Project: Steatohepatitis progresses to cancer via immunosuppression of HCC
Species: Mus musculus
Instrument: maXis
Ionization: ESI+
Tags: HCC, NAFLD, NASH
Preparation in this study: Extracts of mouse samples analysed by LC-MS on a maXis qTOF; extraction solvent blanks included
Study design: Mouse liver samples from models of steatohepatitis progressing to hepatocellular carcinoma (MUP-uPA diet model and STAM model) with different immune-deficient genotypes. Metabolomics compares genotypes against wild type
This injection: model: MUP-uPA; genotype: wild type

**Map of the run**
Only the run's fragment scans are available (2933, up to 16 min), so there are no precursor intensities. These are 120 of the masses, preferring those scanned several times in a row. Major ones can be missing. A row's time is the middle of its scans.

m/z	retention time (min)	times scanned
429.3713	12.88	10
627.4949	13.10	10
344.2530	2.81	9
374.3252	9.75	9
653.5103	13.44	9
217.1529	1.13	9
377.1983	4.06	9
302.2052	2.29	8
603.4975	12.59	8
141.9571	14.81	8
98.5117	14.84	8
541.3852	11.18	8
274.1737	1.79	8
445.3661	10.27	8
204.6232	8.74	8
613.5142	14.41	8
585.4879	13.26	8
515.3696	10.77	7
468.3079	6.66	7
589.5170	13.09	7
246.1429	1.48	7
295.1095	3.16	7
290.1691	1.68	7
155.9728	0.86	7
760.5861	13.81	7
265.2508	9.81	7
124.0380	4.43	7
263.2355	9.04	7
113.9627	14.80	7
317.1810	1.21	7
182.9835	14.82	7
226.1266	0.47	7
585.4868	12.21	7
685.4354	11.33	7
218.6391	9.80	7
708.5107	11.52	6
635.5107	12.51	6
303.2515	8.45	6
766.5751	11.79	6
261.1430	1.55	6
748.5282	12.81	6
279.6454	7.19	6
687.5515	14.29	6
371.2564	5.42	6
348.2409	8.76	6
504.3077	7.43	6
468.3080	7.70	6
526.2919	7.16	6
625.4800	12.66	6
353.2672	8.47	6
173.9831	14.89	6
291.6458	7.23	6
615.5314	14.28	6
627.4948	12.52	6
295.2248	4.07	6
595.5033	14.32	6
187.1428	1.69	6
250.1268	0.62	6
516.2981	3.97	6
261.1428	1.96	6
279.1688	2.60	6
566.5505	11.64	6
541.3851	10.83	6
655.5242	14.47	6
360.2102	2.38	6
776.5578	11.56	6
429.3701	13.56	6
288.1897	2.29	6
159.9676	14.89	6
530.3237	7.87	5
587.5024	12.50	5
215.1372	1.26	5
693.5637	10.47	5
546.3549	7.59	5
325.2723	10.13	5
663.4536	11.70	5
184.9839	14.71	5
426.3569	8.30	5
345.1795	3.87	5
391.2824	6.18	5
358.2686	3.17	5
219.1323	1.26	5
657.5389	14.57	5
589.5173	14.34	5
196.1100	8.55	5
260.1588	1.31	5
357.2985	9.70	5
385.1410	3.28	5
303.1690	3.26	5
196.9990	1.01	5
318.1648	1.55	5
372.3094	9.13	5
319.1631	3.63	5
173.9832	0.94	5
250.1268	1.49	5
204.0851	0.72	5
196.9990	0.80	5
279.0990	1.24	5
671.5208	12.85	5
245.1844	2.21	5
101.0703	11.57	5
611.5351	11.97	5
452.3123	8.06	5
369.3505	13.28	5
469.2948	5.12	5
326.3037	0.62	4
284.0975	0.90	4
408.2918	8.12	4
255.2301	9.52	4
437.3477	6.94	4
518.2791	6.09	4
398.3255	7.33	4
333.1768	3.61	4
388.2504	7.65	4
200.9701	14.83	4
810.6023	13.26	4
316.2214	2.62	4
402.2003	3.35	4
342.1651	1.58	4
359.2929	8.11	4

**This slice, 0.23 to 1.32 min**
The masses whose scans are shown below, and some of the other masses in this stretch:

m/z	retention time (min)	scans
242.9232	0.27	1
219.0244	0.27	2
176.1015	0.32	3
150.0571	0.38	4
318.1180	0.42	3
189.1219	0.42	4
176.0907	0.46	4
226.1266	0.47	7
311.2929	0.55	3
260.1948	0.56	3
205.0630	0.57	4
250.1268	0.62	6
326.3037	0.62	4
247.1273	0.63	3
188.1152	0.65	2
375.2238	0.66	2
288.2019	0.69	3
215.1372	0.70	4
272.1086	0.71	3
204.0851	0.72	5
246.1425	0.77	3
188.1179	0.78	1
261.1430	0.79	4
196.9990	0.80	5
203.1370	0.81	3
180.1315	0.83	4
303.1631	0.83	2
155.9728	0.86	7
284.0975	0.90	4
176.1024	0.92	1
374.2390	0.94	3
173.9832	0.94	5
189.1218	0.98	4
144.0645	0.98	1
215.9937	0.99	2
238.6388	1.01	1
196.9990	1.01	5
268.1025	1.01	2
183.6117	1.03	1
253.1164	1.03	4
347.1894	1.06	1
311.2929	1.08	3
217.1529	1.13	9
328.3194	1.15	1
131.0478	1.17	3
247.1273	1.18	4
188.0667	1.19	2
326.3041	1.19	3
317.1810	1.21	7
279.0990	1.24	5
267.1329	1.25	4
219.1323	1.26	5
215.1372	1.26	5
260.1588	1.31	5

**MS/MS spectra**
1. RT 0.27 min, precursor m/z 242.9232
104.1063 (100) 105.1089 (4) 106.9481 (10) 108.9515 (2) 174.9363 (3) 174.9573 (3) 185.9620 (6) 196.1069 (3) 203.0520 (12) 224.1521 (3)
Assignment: Likely inorganic or metal-containing ion. This scan alone may not settle the call.

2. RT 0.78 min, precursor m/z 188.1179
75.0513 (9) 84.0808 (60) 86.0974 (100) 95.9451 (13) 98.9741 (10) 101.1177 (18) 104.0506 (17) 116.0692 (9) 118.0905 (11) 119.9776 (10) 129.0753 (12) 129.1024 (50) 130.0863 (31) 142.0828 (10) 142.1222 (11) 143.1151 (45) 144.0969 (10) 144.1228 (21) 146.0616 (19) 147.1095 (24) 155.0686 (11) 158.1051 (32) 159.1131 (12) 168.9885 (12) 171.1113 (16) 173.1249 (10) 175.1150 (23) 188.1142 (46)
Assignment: No confident formula. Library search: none.

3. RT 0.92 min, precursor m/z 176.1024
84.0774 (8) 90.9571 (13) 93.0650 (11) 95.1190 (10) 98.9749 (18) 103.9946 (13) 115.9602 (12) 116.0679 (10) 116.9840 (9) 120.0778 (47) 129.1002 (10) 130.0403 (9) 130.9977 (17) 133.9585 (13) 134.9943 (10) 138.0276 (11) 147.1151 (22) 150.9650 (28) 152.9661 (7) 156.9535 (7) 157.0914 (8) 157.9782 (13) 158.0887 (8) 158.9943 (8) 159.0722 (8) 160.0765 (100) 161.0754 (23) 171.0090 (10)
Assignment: Tentative composition C6H14N3O3+. This scan alone may not settle the call. Some main peaks are unassigned, so the spectrum may be mixed.

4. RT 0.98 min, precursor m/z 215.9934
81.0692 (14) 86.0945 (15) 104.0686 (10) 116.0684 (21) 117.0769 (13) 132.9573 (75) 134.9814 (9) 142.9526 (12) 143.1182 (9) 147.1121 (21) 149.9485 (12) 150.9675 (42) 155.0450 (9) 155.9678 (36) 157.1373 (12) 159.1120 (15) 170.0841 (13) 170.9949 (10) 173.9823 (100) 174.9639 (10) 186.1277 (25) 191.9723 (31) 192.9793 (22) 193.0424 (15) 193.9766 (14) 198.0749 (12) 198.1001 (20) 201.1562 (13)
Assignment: Likely inorganic or metal-containing ion. This scan alone may not settle the call.

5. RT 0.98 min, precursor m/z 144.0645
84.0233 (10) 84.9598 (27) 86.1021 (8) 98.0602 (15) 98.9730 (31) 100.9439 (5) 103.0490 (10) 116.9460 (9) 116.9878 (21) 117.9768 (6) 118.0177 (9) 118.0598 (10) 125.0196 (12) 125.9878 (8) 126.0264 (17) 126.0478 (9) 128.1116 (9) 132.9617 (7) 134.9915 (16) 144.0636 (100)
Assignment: Tentative composition C6H10NO3+. This scan alone may not settle the call.

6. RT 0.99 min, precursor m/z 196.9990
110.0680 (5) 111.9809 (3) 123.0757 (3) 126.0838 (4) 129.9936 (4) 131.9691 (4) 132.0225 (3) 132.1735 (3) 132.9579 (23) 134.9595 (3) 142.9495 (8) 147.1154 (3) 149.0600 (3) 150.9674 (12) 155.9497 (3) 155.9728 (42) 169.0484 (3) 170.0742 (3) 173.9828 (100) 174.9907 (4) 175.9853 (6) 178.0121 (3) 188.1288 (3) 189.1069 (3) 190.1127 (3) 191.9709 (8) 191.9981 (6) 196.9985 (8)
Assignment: Likely inorganic or metal-containing ion.

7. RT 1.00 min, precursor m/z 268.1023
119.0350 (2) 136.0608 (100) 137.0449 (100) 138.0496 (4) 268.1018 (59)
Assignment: Best structure, with high confidence: Adenosine, Nc1ncnc2c1ncn2C1OC(CO)C(O)C1O (C10H13N5O4, [M+H]+). Class: Purine nucleosides.
Assigned peaks:
- 136.0608: C5H6N5+ protonated adenine
- 137.0449: C5H5N4O+
- 268.1018: precursor
Structure candidates for C10H13N5O4 [M+H]+, most likely first:
- Adenosine, Nc1ncnc2c1ncn2C1OC(CO)C(O)C1O 91%
- other 9%

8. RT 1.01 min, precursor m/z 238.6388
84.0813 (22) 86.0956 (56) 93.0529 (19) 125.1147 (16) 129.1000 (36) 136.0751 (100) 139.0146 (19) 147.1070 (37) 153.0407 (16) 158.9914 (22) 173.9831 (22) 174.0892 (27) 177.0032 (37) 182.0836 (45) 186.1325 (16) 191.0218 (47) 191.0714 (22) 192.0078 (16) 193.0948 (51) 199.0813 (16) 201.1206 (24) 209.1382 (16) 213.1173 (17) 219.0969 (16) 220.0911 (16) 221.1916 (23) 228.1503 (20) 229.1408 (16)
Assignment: No confident formula. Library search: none.

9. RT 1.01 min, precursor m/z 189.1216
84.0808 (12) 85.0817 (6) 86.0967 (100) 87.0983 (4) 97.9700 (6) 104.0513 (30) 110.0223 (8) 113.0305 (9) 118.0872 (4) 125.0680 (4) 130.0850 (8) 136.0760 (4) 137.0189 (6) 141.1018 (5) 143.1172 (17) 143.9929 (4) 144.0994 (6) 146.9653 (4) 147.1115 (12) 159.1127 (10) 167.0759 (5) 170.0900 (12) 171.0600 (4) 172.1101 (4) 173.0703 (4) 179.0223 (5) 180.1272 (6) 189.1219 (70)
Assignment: Ion C8H17N2O3+, likely [M+H]+ of C8H16N2O3; structure open.
Assigned peaks:
- 84.0808: C5H10N+
- 86.0967: C5H12N+
- 130.0850: C6H12NO2+ loss of C2H5NO
- 141.1018: C7H13N2O+ loss of CH4O2
- 143.1172: C7H15N2O+ loss of CH2O2
- 144.0994: C7H14NO2+ loss of CH3NO
- 147.1115: C6H15N2O2+ loss of C2H2O
- 159.1127: C7H15N2O2+ loss of CH2O
- 189.1219: precursor

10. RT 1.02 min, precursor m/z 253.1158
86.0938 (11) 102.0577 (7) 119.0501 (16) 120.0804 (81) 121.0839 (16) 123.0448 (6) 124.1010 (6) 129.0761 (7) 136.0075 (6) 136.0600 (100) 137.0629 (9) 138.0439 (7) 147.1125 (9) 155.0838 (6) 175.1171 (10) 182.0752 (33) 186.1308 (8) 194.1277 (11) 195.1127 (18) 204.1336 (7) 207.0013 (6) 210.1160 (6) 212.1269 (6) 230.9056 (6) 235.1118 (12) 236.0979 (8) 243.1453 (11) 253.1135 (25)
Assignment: Ion C12H17N2O4+, likely [M+H]+ of C12H16N2O4; structure open. This scan alone may not settle the call.
Assigned peaks:
- 120.0804: C8H10N+
- 136.0600: C4H10NO4+
- 195.1127: C10H15N2O2+ loss of C2H2O2
- 253.1135: precursor
Structure candidates for C12H16N2O4 [M+H]+, most likely first:
- CC(N)C(=O)NC(Cc1ccc(O)cc1)C(=O)O 9%
- H-Phe-Ser-OH, NC(Cc1ccccc1)C(=O)NC(CO)C(=O)O 4%
- other 87%

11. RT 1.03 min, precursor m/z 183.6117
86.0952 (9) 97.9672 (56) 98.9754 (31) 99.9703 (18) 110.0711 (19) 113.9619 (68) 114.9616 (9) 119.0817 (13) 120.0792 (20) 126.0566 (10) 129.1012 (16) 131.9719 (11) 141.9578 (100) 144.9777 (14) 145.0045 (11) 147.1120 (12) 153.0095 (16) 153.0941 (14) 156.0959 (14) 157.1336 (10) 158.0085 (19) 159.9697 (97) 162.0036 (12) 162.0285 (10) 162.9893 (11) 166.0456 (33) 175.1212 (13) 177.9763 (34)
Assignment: No confident formula. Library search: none.

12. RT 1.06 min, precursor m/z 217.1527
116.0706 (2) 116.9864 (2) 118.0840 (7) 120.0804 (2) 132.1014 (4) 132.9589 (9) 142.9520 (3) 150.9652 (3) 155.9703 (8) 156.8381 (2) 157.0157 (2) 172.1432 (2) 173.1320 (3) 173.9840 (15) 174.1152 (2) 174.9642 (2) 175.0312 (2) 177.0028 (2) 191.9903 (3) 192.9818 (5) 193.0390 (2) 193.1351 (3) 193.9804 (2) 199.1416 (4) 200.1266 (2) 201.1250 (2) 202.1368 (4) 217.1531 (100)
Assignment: Tentative composition C10H21N2O3+. This scan alone may not settle the call.

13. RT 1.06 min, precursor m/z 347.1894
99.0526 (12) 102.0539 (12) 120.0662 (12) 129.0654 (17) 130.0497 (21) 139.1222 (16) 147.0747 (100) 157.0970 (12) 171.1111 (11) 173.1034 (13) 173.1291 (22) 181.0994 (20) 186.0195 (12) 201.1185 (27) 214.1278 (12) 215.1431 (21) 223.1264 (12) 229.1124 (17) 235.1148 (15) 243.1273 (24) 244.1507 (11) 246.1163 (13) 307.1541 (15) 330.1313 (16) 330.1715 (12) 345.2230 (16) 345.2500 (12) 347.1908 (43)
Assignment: Tentative composition C14H27N4O6+. This scan alone may not settle the call.
Assigned peaks:
- 102.0539: C4H8NO2+
- 120.0662: C4H10NO3+
- 129.0654: C5H9N2O2+
- 130.0497: C5H8NO3+
- 139.1222: C8H15N2+
- 147.0747: C5H11N2O3+
- 157.0970: C7H13N2O2+
- 171.1111: C8H15N2O2+
- 223.1264: C8H19N2O5+
- 229.1124: C5H17N4O6+
- 235.1148: C10H19O6+
- 243.1273: C6H19N4O6+
- 347.1908: precursor

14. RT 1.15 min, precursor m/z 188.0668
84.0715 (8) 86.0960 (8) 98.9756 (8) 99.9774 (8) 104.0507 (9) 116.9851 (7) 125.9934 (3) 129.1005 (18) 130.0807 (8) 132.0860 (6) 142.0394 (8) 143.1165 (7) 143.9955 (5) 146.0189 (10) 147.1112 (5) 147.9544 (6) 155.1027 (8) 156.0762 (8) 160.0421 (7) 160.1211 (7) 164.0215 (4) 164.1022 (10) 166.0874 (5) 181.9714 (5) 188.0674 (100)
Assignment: Precursor loses C3H6 to 146.0189. No confident formula. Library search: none.

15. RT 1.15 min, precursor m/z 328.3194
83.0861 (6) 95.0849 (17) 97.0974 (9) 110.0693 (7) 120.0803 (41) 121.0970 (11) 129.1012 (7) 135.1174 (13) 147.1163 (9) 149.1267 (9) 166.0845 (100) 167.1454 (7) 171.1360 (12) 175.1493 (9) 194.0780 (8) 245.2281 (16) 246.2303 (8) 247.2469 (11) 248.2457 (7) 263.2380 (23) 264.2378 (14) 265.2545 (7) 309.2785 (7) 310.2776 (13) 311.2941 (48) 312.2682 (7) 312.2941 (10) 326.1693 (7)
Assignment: Tentative composition C20H42NO2+. This scan alone may not settle the call. Some main peaks are unassigned, so the spectrum may be mixed.

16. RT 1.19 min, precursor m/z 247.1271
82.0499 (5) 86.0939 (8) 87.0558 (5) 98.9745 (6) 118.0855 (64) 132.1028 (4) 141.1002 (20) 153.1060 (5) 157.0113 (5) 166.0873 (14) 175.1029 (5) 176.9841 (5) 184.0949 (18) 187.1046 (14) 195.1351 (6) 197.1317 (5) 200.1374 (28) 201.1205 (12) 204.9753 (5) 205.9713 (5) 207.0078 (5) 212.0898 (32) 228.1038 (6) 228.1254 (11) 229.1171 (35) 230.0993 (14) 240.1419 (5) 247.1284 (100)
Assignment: Ion C10H19N2O5+, likely [M+H]+ of C10H18N2O5; structure open.
Assigned peaks:
- 87.0558: C3H7N2O+
- 118.0855: C5H12NO2+
- 141.1002: C7H13N2O+
- 184.0949: C9H14NO3+ loss of CH5NO2
- 187.1046: C8H15N2O3+ loss of C2H4O2
- 201.1205: C9H17N2O3+ loss of CH2O2
- 212.0898: C10H14NO4+ loss of H2O + NH3
- 229.1171: C10H17N2O4+ loss of H2O
- 230.0993: C10H16NO5+ loss of NH3
- 247.1284: precursor
Structure candidates for C10H18N2O5 [M+H]+, most likely first:
- gamma-glutamylvaline, CC(C)C(NC(=O)CCC(N)C(=O)O)C(=O)O 39%
- 2-amino-5-[[(1S)-1-carboxybutyl]amino]-5-oxopentanoic acid, CCCC(NC(=O)CCC(N)C(=O)O)C(=O)O 8%
- 2,4-diamino-2-[(2R)-butan-2-yl]-3-oxohexanedioic acid, CCC(C)C(N)(C(=O)O)C(=O)C(N)CC(=O)O 4%
- other 49%

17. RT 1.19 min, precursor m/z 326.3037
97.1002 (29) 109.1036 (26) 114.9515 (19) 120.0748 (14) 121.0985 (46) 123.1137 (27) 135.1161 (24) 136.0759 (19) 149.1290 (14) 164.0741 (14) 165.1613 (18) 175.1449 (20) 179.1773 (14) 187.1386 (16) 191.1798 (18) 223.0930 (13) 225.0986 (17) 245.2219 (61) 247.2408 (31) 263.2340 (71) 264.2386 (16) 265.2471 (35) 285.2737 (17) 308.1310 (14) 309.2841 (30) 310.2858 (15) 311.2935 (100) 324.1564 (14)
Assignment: Tentative composition C20H40NO2+. Some main peaks are unassigned, so the spectrum may be mixed.

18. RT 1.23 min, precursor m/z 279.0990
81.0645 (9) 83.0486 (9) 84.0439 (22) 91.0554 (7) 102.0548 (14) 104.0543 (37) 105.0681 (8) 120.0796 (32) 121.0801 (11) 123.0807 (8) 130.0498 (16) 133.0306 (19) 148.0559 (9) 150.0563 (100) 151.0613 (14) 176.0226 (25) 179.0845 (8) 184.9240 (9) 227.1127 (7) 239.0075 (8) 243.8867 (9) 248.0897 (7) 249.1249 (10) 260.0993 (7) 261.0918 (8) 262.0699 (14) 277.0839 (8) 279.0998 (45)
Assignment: Tentatively gamma-Glutamylmethionine, CSCCC(NC(=O)CCC(N)C(=O)O)C(=O)O (C10H18N2O5S, [M+H]+). Class: Carboxylic acids and derivatives.
Assigned peaks:
- 83.0486: C5H7O+
- 84.0439: C4H6NO+
- 91.0554: C4H11S+
- 102.0548: C4H8NO2+
- 105.0681: C8H9+
- 120.0796: C8H10N+
- 123.0807: C8H11O+
- 130.0498: C5H8NO3+
- 133.0306: C5H9O2S+
- 150.0563: C5H12NO2S+
- 179.0845: C6H15N2O2S+
- 262.0699: C10H16NO5S+ loss of NH3
- 279.0998: precursor
Structure candidates for C10H18N2O5S [M+H]+, most likely first:
- gamma-Glutamylmethionine, CSCCC(NC(=O)CCC(N)C(=O)O)C(=O)O 62%
- Glu-Met, CSCCC(NC(=O)C(N)CCC(=O)O)C(=O)O 5%
- other 33%

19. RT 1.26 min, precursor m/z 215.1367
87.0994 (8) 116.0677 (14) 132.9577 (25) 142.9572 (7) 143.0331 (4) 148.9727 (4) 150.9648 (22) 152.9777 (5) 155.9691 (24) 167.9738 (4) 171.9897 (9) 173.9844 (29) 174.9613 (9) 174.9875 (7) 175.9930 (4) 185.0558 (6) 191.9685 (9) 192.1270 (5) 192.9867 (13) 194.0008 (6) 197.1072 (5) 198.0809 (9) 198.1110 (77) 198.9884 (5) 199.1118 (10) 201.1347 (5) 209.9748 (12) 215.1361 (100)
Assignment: The ion is C10H19N2O3+. This scan alone may not settle the call.

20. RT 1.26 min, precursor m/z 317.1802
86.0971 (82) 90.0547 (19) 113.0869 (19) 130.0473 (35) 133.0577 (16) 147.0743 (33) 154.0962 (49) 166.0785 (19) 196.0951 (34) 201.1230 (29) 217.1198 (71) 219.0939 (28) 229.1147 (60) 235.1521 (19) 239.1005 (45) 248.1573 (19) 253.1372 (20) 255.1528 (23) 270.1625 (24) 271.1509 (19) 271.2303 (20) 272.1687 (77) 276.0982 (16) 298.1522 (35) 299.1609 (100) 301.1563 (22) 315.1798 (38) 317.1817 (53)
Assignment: Tentative composition C13H25N4O5+. This scan alone may not settle the call.
Assigned peaks:
- 86.0971: C5H12N+
- 90.0547: C3H8NO2+
- 147.0743: C5H11N2O3+
- 154.0962: C7H12N3O+
- 196.0951: C10H14NO3+
- 201.1230: C9H17N2O3+
- 219.0939: C8H15N2O5+ loss of C5H10N2
- 229.1147: C10H17N2O4+ loss of C3H8N2O
- 239.1005: C11H15N2O4+
- 248.1573: C10H22N3O4+ loss of C3H3NO
- 317.1817: precursor

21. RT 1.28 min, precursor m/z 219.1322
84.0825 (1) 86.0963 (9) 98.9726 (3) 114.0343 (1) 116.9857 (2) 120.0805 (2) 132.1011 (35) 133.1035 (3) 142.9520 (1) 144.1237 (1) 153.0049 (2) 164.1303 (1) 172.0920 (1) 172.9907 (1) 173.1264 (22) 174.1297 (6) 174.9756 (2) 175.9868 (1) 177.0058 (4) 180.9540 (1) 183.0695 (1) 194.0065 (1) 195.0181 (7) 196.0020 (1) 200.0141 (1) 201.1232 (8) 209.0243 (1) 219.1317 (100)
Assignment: Ion C9H19N2O4+, likely [M+H]+ of C9H18N2O4; structure open. Class: Carboxylic acids and derivatives.
Assigned peaks:
- 86.0963: C5H12N+
- 120.0805: C8H10N+
- 132.1011: C6H14NO2+ loss of C3H5NO2
- 173.1264: C8H17N2O2+ loss of CH2O2
- 201.1232: C9H17N2O3+ loss of H2O
- 219.1317: precursor
Structure candidates for C9H18N2O4 [M+H]+, most likely first:
- Serylleucine, CC(C)CC(NC(=O)C(N)CO)C(=O)O 33%
- Ser-Ile, CCC(C)C(NC(=O)C(N)CO)C(=O)O 9%
- other 58%

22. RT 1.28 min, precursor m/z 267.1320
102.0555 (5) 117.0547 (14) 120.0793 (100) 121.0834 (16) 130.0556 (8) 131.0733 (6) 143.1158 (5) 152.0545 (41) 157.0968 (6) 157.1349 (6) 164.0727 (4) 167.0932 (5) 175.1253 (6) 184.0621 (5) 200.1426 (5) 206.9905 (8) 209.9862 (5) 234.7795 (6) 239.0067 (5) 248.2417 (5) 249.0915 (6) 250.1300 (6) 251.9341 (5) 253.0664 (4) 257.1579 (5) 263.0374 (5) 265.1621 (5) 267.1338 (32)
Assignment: Tentative composition C13H19N2O4+.
Assigned peaks:
- 102.0555: C4H8NO2+
- 117.0547: C5H9O3+
- 120.0793: C8H10N+
- 143.1158: C7H15N2O+
- 157.0968: C7H13N2O2+
- 267.1338: precursor

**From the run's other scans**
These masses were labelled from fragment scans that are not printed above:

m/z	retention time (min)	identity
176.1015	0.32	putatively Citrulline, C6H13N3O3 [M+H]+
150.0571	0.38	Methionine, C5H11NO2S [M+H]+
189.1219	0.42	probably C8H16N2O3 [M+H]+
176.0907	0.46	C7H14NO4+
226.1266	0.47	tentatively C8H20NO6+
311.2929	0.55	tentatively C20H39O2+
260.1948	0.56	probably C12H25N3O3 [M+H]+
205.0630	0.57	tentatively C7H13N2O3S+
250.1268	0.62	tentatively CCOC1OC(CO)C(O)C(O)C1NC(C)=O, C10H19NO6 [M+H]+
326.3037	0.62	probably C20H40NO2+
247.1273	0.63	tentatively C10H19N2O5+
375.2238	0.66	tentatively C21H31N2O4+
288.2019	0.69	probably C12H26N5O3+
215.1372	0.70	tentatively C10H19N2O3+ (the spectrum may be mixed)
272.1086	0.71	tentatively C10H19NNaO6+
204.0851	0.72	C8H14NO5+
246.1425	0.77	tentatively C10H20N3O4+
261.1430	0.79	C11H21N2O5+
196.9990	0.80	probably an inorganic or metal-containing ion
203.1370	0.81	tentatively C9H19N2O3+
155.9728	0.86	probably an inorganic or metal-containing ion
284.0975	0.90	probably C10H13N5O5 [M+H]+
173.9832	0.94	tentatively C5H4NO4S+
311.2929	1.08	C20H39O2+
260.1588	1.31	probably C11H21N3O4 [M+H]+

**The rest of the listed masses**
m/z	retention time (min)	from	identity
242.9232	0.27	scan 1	probably an inorganic or metal-containing ion
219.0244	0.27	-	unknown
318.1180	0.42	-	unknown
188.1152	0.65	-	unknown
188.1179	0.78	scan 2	unknown
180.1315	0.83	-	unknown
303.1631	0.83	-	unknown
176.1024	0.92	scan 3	tentatively C6H14N3O3+ (the spectrum may be mixed)
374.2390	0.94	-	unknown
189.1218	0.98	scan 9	probably C8H16N2O3 [M+H]+
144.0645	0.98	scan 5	tentatively C6H10NO3+
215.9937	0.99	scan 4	probably an inorganic or metal-containing ion
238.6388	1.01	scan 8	unknown
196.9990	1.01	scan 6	probably an inorganic or metal-containing ion
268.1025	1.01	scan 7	Adenosine, C10H13N5O4 [M+H]+
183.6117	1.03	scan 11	unknown
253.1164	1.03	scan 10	probably C12H16N2O4 [M+H]+
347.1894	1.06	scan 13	tentatively C14H27N4O6+
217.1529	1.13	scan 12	tentatively C10H21N2O3+
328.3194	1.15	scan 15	tentatively C20H42NO2+ (the spectrum may be mixed)
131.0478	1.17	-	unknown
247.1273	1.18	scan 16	probably C10H18N2O5 [M+H]+
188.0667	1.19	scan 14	unknown
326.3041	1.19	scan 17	tentatively C20H40NO2+ (the spectrum may be mixed)
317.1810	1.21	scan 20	tentatively C13H25N4O5+
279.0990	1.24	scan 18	tentatively gamma-Glutamylmethionine, C10H18N2O5S [M+H]+
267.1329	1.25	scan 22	tentatively C13H19N2O4+
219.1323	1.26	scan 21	probably C9H18N2O4 [M+H]+
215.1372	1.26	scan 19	probably C10H19N2O3+